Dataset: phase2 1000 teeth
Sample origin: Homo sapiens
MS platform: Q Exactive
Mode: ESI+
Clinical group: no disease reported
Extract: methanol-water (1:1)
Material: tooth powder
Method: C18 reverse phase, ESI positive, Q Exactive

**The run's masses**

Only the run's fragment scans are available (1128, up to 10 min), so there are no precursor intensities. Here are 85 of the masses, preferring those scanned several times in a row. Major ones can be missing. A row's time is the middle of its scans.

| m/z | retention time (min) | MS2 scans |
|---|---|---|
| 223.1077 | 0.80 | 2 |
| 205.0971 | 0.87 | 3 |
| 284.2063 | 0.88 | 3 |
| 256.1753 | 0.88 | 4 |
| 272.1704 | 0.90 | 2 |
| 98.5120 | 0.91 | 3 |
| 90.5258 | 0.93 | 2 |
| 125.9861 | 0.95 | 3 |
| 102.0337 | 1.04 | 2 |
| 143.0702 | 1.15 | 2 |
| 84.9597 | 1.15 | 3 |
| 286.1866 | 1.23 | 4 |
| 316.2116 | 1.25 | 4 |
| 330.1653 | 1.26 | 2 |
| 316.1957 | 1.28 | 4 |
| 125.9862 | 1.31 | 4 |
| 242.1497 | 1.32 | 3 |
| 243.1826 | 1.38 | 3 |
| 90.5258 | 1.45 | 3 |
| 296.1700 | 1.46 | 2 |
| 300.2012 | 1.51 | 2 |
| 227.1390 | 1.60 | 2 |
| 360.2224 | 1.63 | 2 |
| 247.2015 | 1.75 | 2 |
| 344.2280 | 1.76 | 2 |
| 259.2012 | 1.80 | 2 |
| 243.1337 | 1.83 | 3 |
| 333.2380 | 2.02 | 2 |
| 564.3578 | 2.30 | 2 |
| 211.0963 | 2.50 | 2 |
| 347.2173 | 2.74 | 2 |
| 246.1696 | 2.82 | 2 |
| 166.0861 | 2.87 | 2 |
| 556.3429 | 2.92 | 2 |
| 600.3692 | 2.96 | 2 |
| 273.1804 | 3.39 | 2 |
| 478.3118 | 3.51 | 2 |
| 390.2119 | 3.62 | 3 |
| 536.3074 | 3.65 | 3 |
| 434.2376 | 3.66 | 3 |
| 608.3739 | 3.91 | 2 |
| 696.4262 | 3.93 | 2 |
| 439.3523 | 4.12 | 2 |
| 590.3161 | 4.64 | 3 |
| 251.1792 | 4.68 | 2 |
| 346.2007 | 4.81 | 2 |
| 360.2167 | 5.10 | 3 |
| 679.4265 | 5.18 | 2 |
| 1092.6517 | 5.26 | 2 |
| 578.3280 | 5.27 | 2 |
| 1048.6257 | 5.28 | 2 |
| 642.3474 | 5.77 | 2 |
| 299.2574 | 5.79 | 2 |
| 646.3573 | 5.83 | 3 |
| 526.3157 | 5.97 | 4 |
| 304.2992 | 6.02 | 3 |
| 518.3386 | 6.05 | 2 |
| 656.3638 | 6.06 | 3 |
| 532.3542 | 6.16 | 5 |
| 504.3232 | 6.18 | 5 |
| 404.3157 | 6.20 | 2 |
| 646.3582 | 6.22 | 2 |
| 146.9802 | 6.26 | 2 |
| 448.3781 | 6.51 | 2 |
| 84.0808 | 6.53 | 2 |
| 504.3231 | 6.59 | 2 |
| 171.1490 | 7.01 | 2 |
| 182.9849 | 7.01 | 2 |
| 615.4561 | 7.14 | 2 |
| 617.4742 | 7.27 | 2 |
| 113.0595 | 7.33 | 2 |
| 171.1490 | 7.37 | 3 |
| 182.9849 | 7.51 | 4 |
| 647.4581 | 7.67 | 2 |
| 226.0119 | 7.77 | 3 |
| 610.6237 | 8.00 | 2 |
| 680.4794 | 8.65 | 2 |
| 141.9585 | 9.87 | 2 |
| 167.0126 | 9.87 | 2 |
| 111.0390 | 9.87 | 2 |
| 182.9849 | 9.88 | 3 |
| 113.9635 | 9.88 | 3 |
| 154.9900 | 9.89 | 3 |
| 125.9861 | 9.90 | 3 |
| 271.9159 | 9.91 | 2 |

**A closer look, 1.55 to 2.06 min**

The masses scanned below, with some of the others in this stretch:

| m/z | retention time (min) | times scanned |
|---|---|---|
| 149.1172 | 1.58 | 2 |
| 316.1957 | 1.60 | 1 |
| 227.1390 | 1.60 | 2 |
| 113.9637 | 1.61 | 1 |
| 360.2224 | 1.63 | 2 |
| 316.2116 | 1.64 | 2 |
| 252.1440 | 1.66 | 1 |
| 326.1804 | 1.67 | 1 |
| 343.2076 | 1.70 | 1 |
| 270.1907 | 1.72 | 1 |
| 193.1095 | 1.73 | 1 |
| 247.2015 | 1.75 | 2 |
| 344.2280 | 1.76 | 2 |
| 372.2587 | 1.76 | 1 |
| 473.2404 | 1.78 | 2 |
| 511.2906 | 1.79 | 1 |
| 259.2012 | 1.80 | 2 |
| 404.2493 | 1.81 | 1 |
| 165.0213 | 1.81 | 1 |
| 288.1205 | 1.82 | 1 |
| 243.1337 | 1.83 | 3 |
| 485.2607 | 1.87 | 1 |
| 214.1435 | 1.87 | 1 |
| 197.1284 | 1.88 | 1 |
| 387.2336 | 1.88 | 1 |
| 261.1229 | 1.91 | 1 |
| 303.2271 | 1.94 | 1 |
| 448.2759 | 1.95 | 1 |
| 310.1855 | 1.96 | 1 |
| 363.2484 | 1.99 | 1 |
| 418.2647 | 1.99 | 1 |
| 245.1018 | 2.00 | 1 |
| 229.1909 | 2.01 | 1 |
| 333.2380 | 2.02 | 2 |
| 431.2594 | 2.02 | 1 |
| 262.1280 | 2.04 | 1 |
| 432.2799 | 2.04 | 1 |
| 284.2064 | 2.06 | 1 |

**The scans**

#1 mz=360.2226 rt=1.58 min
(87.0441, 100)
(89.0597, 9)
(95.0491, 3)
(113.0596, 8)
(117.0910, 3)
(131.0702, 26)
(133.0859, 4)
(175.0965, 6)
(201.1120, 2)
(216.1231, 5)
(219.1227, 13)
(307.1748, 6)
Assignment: By mass alone: 131.0702 C6H11O3+, 113.0596 C6H9O2+, 89.0597 C4H9O2+, 87.0441 C4H7O2+.

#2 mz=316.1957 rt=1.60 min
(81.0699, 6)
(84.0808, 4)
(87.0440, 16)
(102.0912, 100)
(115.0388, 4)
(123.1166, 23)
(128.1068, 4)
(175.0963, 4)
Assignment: By mass alone: 123.1166 C9H15+, 102.0912 C5H12NO+, 87.0440 C4H7O2+, 81.0699 C6H9+.

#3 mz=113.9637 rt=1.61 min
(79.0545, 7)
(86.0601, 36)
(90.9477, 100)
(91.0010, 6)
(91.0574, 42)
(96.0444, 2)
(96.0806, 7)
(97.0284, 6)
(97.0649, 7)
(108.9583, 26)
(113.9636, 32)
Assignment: Unknown.

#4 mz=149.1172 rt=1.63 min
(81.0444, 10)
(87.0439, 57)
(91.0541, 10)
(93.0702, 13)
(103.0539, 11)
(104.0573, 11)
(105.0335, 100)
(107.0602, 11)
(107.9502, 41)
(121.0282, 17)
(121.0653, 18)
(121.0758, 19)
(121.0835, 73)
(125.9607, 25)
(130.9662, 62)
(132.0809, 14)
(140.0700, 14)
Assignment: Ion formula C7H17O3+; adduct and structure open. This scan alone may not settle the call.

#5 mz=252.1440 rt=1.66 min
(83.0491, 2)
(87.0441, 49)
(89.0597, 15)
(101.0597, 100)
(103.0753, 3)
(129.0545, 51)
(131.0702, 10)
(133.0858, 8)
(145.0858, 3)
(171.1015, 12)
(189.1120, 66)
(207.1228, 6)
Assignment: Ion formula C10H22NO6+; adduct and structure open.
Fragment ions: m/z 87.0441 C4H7O2+ loss of C6H15NO4; m/z 89.0597 C4H9O2+ loss of C6H13NO4; m/z 101.0597 C5H9O2+ loss of C5H13NO4; m/z 129.0545 C6H9O3+; m/z 131.0702 C6H11O3+ loss of C4H11NO3; m/z 133.0858 C6H13O3+ loss of C4H9NO3; m/z 171.1015 C9H15O3+; m/z 189.1120 C9H17O4+ loss of CH5NO2; m/z 207.1228 C9H19O5+ loss of CH3NO

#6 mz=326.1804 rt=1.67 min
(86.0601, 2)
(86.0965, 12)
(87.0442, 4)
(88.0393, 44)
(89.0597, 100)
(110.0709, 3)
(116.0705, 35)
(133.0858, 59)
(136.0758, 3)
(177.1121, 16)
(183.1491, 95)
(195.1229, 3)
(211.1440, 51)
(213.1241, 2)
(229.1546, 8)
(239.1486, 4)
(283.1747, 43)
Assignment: Tentatively NC(=O)OCCOCCOCCOCCOCCOCCO (C13H27NO8, [M+H]+).
Fragment ions: m/z 86.0965 C5H12N+; m/z 88.0393 C3H6NO2+; m/z 89.0597 C4H9O2+; m/z 116.0705 C5H10NO2+; m/z 133.0858 C6H13O3+ loss of C7H15NO5; m/z 177.1121 C8H17O4+ loss of C5H11NO4; m/z 283.1747 C12H27O7+ loss of HNCO
Possible structures for C13H27NO8 [M+H]+ (probability): NC(=O)OCCOCCOCCOCCOCCOCCO: 0.62; not listed: 0.38

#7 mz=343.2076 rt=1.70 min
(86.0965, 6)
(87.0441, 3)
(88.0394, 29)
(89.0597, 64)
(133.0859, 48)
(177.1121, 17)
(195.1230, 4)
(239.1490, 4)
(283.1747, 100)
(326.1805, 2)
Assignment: Elutes with scan 6, and together they fit one molecule, C13H27NO8, as [M+H]+ there and [M+NH4]+ here. Tentatively NC(=O)OCCOCCOCCOCCOCCOCCO (C13H27NO8, [M+NH4]+). Likely class: Carboxylic acids and derivatives.
Fragment ions: m/z 86.0965 C5H12N+; m/z 88.0394 C3H6NO2+; m/z 89.0597 C4H9O2+; m/z 133.0859 C6H13O3+; m/z 177.1121 C8H17O4+ loss of C5H14N2O4; m/z 283.1747 C12H27O7+ loss of CH4N2O
Possible structures for C13H27NO8 [M+NH4]+ (probability): NC(=O)OCCOCCOCCOCCOCCOCCO: 0.62; not listed: 0.38

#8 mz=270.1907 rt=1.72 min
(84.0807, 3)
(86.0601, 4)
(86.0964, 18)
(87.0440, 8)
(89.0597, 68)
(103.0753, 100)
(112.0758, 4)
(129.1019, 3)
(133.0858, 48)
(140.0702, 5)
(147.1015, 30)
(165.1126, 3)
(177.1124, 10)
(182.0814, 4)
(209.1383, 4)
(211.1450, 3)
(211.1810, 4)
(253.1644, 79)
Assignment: 2,5,8,11,14-Pentaoxahexadecan-16-ol, COCCOCCOCCOCCOCCO; C11H24O6, [M+NH4]+. No standard was run. Likely class: Organooxygen compounds.
Fragment ions: m/z 87.0440 C4H7O2+; m/z 89.0597 C4H9O2+; m/z 103.0753 C5H11O2+ (*CCOCCOC); m/z 133.0858 C6H13O3+; m/z 147.1015 C7H15O3+ (*CCOCCOCCOC); m/z 177.1124 C8H17O4+; m/z 253.1644 C11H25O6+ loss of NH3
Possible structures for C11H24O6 [M+NH4]+ (probability): 2,5,8,11,14-Pentaoxahexadecan-16-ol, COCCOCCOCCOCCOCCO: 0.94; not listed: 0.06

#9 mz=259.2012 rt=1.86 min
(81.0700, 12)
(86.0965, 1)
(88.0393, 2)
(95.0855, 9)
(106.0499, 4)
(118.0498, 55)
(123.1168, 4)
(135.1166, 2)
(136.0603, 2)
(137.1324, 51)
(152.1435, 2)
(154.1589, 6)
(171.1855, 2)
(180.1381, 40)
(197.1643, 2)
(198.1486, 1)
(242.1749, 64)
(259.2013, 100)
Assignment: Best ion formula, uncertain: C13H27N2O3+. This ion alone may not settle the call.
Fragment ions: m/z 81.0700 C6H9+ loss of C7H18N2O3; m/z 95.0855 C7H11+ loss of C6H16N2O3; m/z 106.0499 C3H8NO3+ loss of C10H19N; m/z 118.0498 C4H8NO3+ loss of C9H19N; m/z 123.1168 C9H15+ loss of C4H12N2O3; m/z 137.1324 C10H17+ loss of C3H10N2O3; m/z 154.1589 C10H20N+ loss of C3H7NO3; m/z 180.1381 C11H18NO+; m/z 242.1749 C13H24NO3+ loss of NH3; m/z 259.2013 precursor

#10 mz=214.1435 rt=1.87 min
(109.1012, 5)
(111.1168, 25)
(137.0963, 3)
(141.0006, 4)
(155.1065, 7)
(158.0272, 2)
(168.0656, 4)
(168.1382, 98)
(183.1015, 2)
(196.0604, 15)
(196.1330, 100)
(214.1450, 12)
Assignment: C11H20NO3+; most likely C11H19NO3 as [M+H]+. No structure assigned.
Fragment ions: m/z 109.1012 C8H13+ loss of C3H7NO3; m/z 111.1168 C8H15+ loss of C3H5NO3; m/z 155.1065 C9H15O2+ loss of C2H5NO; m/z 168.1382 C10H18NO+ loss of CH2O2; m/z 196.1330 C11H18NO2+ loss of H2O; m/z 214.1450 precursor
Possible structures for C11H19NO3 [M+H]+ (probability): CNC(=O)C1CCC(C)(C(=O)O)C1(C)C: 0.10; CNC(=O)C1(C)CCC(C(=O)O)C1(C)C: 0.04; not listed: 0.86

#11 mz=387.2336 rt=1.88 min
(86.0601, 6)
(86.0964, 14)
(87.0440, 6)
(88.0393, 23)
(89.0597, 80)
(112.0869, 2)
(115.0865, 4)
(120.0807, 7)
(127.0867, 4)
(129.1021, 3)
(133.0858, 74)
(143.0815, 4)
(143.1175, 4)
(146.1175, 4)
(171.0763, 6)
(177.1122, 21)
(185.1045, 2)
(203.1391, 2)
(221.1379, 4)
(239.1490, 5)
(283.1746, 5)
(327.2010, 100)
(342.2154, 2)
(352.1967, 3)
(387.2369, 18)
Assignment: C15H35N2O9+; most likely C15H31NO9 as [M+NH4]+. No structure assigned.
Fragment ions: m/z 86.0601 C4H8NO+; m/z 86.0964 C5H12N+; m/z 87.0440 C4H7O2+; m/z 88.0393 C3H6NO2+; m/z 89.0597 C4H9O2+; m/z 120.0807 C8H10N+; m/z 133.0858 C6H13O3+; m/z 143.0815 C6H11N2O2+; m/z 171.0763 C7H11N2O3+; m/z 177.1122 C8H17O4+; m/z 239.1490 C10H23O6+ loss of C5H12N2O3; m/z 283.1746 C12H27O7+ loss of C3H8N2O2; m/z 327.2010 C14H31O8+ loss of CH4N2O; m/z 387.2369 precursor
Possible structures for C15H31NO9 [M+NH4]+ (probability): NC(=O)OCCOCCOCCOCCOCCOCCOCCO (in silico): 0.20; not listed: 0.80

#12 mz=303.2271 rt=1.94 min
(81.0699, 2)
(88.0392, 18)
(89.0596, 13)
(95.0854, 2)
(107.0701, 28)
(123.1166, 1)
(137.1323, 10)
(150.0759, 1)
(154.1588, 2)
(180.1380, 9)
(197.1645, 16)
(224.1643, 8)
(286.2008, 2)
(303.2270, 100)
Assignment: Best ion formula, uncertain: C15H31N2O4+. This ion alone may not settle the call.
Fragment ions: m/z 81.0699 C6H9+; m/z 88.0392 C3H6NO2+; m/z 95.0854 C7H11+; m/z 107.0701 C4H11O3+ loss of C11H20N2O; m/z 137.1323 C10H17+ loss of C5H14N2O4; m/z 150.0759 C5H12NO4+ loss of C10H19N; m/z 154.1588 C10H20N+ loss of C5H11NO4; m/z 197.1645 C11H21N2O+ loss of C4H10O3; m/z 224.1643 C13H22NO2+; m/z 286.2008 C15H28NO4+ loss of NH3; m/z 303.2270 precursor

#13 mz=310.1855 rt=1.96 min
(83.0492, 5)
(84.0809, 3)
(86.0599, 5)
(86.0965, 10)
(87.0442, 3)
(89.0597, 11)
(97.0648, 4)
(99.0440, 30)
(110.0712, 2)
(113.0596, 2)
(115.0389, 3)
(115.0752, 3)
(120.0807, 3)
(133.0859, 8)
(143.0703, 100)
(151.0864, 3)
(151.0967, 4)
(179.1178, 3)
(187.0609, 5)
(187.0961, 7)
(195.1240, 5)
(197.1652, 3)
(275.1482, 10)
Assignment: C13H28NO7+; most likely C13H24O7 as [M+NH4]+. No structure assigned.
Fragment ions: m/z 83.0492 C5H7O+; m/z 89.0597 C4H9O2+; m/z 97.0648 C6H9O+; m/z 99.0440 C5H7O2+; m/z 133.0859 C6H13O3+ loss of C7H15NO4; m/z 143.0703 C7H11O3+; m/z 151.0967 C6H15O4+ loss of C7H13NO3; m/z 275.1482 C13H23O6+ loss of H2O + NH3

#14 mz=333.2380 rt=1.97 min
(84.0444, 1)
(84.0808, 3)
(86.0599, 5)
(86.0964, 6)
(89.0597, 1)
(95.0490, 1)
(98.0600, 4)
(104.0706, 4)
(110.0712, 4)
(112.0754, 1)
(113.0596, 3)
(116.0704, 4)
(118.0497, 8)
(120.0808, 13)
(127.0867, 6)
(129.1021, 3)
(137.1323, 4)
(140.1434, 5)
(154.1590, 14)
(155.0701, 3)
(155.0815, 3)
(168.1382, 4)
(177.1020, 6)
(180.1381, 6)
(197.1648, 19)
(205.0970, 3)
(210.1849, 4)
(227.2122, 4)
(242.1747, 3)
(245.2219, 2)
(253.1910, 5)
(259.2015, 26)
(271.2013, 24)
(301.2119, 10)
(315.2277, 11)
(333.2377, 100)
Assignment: C16H33N2O5+; most likely C16H32N2O5 as [M+H]+. No structure assigned. Likely class: Carboxylic acids and derivatives.
Fragment ions: m/z 84.0444 C4H6NO+; m/z 84.0808 C5H10N+; m/z 86.0599 C4H8NO+; m/z 86.0964 C5H12N+; m/z 89.0597 C4H9O2+; m/z 95.0490 C6H7O+; m/z 98.0600 C5H8NO+; m/z 104.0706 C4H10NO2+; m/z 112.0754 C6H10NO+; m/z 113.0596 C6H9O2+; m/z 116.0704 C5H10NO2+; m/z 118.0497 C4H8NO3+; m/z 120.0808 C8H10N+; m/z 127.0867 C6H11N2O+; m/z 129.1021 C6H13N2O+; m/z 137.1323 C10H17+ loss of C6H16N2O5; m/z 140.1434 C9H18N+ loss of C7H15NO5; m/z 154.1590 C10H20N+ loss of C6H13NO5; m/z 155.0701 C8H11O3+; m/z 155.0815 C7H11N2O2+; m/z 168.1382 C10H18NO+ loss of C6H15NO4; m/z 177.1020 C10H13N2O+; m/z 180.1381 C11H18NO+; m/z 197.1648 C11H21N2O+ loss of C5H12O4; m/z 210.1849 C13H24NO+ loss of C3H9NO4; m/z 227.2122 C13H27N2O+ loss of C3H6O4; m/z 242.1747 C13H24NO3+ loss of C3H9NO2; m/z 245.2219 C13H29N2O2+ loss of C3H4O3; m/z 253.1910 C14H25N2O2+; m/z 259.2015 C13H27N2O3+ loss of C3H6O2; m/z 271.2013 C14H27N2O3+ loss of C2H6O2; m/z 301.2119 C15H29N2O4+ loss of CH4O; m/z 315.2277 C16H31N2O4+ loss of H2O; m/z 333.2377 precursor

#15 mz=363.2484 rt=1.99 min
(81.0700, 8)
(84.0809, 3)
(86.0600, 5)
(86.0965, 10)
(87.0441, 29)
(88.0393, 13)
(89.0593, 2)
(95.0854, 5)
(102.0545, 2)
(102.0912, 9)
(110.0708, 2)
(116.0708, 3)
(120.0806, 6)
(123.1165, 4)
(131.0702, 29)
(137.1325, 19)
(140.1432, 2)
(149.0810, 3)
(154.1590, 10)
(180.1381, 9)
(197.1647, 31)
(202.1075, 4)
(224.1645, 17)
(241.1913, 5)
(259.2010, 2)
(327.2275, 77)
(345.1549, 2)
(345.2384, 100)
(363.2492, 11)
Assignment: C17H35N2O6+; most likely C17H34N2O6 as [M+H]+. No structure assigned.
Fragment ions: m/z 81.0700 C6H9+; m/z 86.0600 C4H8NO+; m/z 86.0965 C5H12N+; m/z 87.0441 C4H7O2+; m/z 88.0393 C3H6NO2+; m/z 95.0854 C7H11+; m/z 102.0912 C5H12NO+; m/z 120.0806 C8H10N+; m/z 131.0702 C6H11O3+; m/z 137.1325 C10H17+; m/z 154.1590 C10H20N+; m/z 180.1381 C11H18NO+; m/z 197.1647 C11H21N2O+ loss of C6H14O5; m/z 241.1913 C13H25N2O2+ loss of C4H10O4; m/z 327.2275 C17H31N2O4+ loss of 2 H2O; m/z 345.2384 C17H33N2O5+ loss of H2O; m/z 363.2492 precursor

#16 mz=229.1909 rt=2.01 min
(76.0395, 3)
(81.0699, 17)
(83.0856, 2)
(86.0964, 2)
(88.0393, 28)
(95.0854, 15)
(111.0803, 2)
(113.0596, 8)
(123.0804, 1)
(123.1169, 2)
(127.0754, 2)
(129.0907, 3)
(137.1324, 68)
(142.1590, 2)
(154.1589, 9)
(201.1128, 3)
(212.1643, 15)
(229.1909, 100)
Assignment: C12H25N2O2+; most likely C12H24N2O2 as [M+H]+. No structure assigned.
Fragment ions: m/z 76.0395 C2H6NO2+ loss of C10H19N; m/z 81.0699 C6H9+ loss of C6H16N2O2; m/z 88.0393 C3H6NO2+ loss of C9H19N; m/z 95.0854 C7H11+ loss of C5H14N2O2; m/z 113.0596 C6H9O2+ loss of C6H16N2; m/z 129.0907 C7H13O2+ loss of C5H12N2; m/z 137.1324 C10H17+ loss of C2H8N2O2; m/z 154.1589 C10H20N+ loss of C2H5NO2; m/z 212.1643 C12H22NO2+ loss of NH3; m/z 229.1909 precursor
Possible structures for C12H24N2O2 [M+H]+ (probability): COC(=O)NCC1(C)CC(N)CC(C)(C)C1: 0.07; COC(=O)NC1CC(C)(C)CC(C)(CN)C1: 0.03; not listed: 0.90

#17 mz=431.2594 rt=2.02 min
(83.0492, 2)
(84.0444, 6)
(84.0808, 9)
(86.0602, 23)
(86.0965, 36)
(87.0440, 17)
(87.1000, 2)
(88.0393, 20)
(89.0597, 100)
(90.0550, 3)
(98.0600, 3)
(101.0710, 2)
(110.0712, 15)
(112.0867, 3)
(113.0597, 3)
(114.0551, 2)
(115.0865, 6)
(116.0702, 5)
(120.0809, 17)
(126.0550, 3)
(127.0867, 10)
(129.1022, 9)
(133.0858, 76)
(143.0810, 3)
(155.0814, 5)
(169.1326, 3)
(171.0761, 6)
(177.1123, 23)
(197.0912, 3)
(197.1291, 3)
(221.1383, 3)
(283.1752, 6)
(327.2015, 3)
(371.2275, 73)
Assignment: C17H39N2O10+; most likely C17H35NO10 as [M+NH4]+. No structure assigned.
Fragment ions: m/z 84.0444 C4H6NO+; m/z 84.0808 C5H10N+; m/z 86.0602 C4H8NO+; m/z 86.0965 C5H12N+; m/z 87.0440 C4H7O2+; m/z 88.0393 C3H6NO2+; m/z 89.0597 C4H9O2+; m/z 115.0865 C5H11N2O+; m/z 116.0702 C5H10NO2+; m/z 120.0809 C8H10N+; m/z 127.0867 C6H11N2O+; m/z 129.1022 C6H13N2O+; m/z 133.0858 C6H13O3+; m/z 155.0814 C7H11N2O2+; m/z 171.0761 C7H11N2O3+; m/z 177.1123 C8H17O4+; m/z 283.1752 C12H27O7+ loss of C5H12N2O3; m/z 371.2275 C16H35O9+ loss of CH4N2O
Possible structures for C17H35NO10 [M+NH4]+ (probability): NC(=O)OCCOCCOCCOCCOCCOCCOCCOCCO (in silico): 0.22; not listed: 0.78

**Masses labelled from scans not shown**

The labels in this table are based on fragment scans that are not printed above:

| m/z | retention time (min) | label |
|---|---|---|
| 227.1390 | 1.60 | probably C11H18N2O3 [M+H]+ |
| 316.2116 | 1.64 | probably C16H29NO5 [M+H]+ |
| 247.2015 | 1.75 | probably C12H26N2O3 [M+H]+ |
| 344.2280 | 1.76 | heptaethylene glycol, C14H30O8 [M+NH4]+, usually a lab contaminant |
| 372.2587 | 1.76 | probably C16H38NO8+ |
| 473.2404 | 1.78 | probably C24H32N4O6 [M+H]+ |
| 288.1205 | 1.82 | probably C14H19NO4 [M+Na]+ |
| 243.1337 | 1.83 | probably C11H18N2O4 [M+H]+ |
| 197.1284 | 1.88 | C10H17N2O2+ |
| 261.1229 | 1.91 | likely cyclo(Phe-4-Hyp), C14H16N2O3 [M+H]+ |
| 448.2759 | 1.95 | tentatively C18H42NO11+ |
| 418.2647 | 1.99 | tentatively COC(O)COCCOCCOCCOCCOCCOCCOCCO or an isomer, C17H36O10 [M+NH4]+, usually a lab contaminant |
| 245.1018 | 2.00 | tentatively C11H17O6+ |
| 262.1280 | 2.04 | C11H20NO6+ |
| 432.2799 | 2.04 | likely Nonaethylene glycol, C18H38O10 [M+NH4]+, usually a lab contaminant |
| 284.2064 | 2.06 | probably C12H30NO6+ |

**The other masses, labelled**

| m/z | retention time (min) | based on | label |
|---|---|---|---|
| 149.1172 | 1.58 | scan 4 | probably C7H17O3+ |
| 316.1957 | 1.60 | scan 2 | not assigned |
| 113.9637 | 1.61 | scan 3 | not assigned |
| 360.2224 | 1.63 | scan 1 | not assigned |
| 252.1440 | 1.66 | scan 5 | C10H22NO6+ |
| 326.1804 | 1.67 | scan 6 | tentatively NC(=O)OCCOCCOCCOCCOCCOCCO, C13H27NO8 [M+H]+, usually a lab contaminant |
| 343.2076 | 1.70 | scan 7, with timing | probably [M+NH4]+ of the molecule that gives 326.1804 (tentatively NC(=O)OCCOCCOCCOCCOCCOCCO), usually a lab contaminant |
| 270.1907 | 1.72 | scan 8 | 2,5,8,11,14-Pentaoxahexadecan-16-ol, C11H24O6 [M+NH4]+, usually a lab contaminant |
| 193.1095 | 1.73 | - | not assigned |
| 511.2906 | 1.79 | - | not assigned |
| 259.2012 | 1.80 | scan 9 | tentatively C13H27N2O3+ |
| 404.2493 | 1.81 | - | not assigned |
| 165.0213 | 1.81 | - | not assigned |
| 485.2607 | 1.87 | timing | probably [2M+H]+ of the molecule that gives 243.1337 (C11H18N2O4) |
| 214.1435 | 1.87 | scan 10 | probably C11H19NO3 [M+H]+ |
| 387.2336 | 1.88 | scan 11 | probably C15H31NO9 [M+NH4]+ |
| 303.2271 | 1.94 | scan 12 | tentatively C15H31N2O4+ |
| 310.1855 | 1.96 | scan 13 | probably C13H24O7 [M+NH4]+ |
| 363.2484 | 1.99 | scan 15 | probably C17H34N2O6 [M+H]+ |
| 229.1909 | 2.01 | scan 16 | probably C12H24N2O2 [M+H]+ |
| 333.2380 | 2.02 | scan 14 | probably C16H32N2O5 [M+H]+ |
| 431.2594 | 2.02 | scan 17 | probably C17H35NO10 [M+NH4]+ |

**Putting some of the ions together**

- At 1.67 min, 2 masses probably come from one molecule, tentatively NC(=O)OCCOCCOCCOCCOCCOCCO (C13H27NO8), usually a lab contaminant: 326.1804 [M+H]+ and 343.2076 [M+NH4]+.
- At 1.83 min, 2 masses probably come from one molecule, C11H18N2O4: 243.1337 [M+H]+ and 485.2607 [2M+H]+.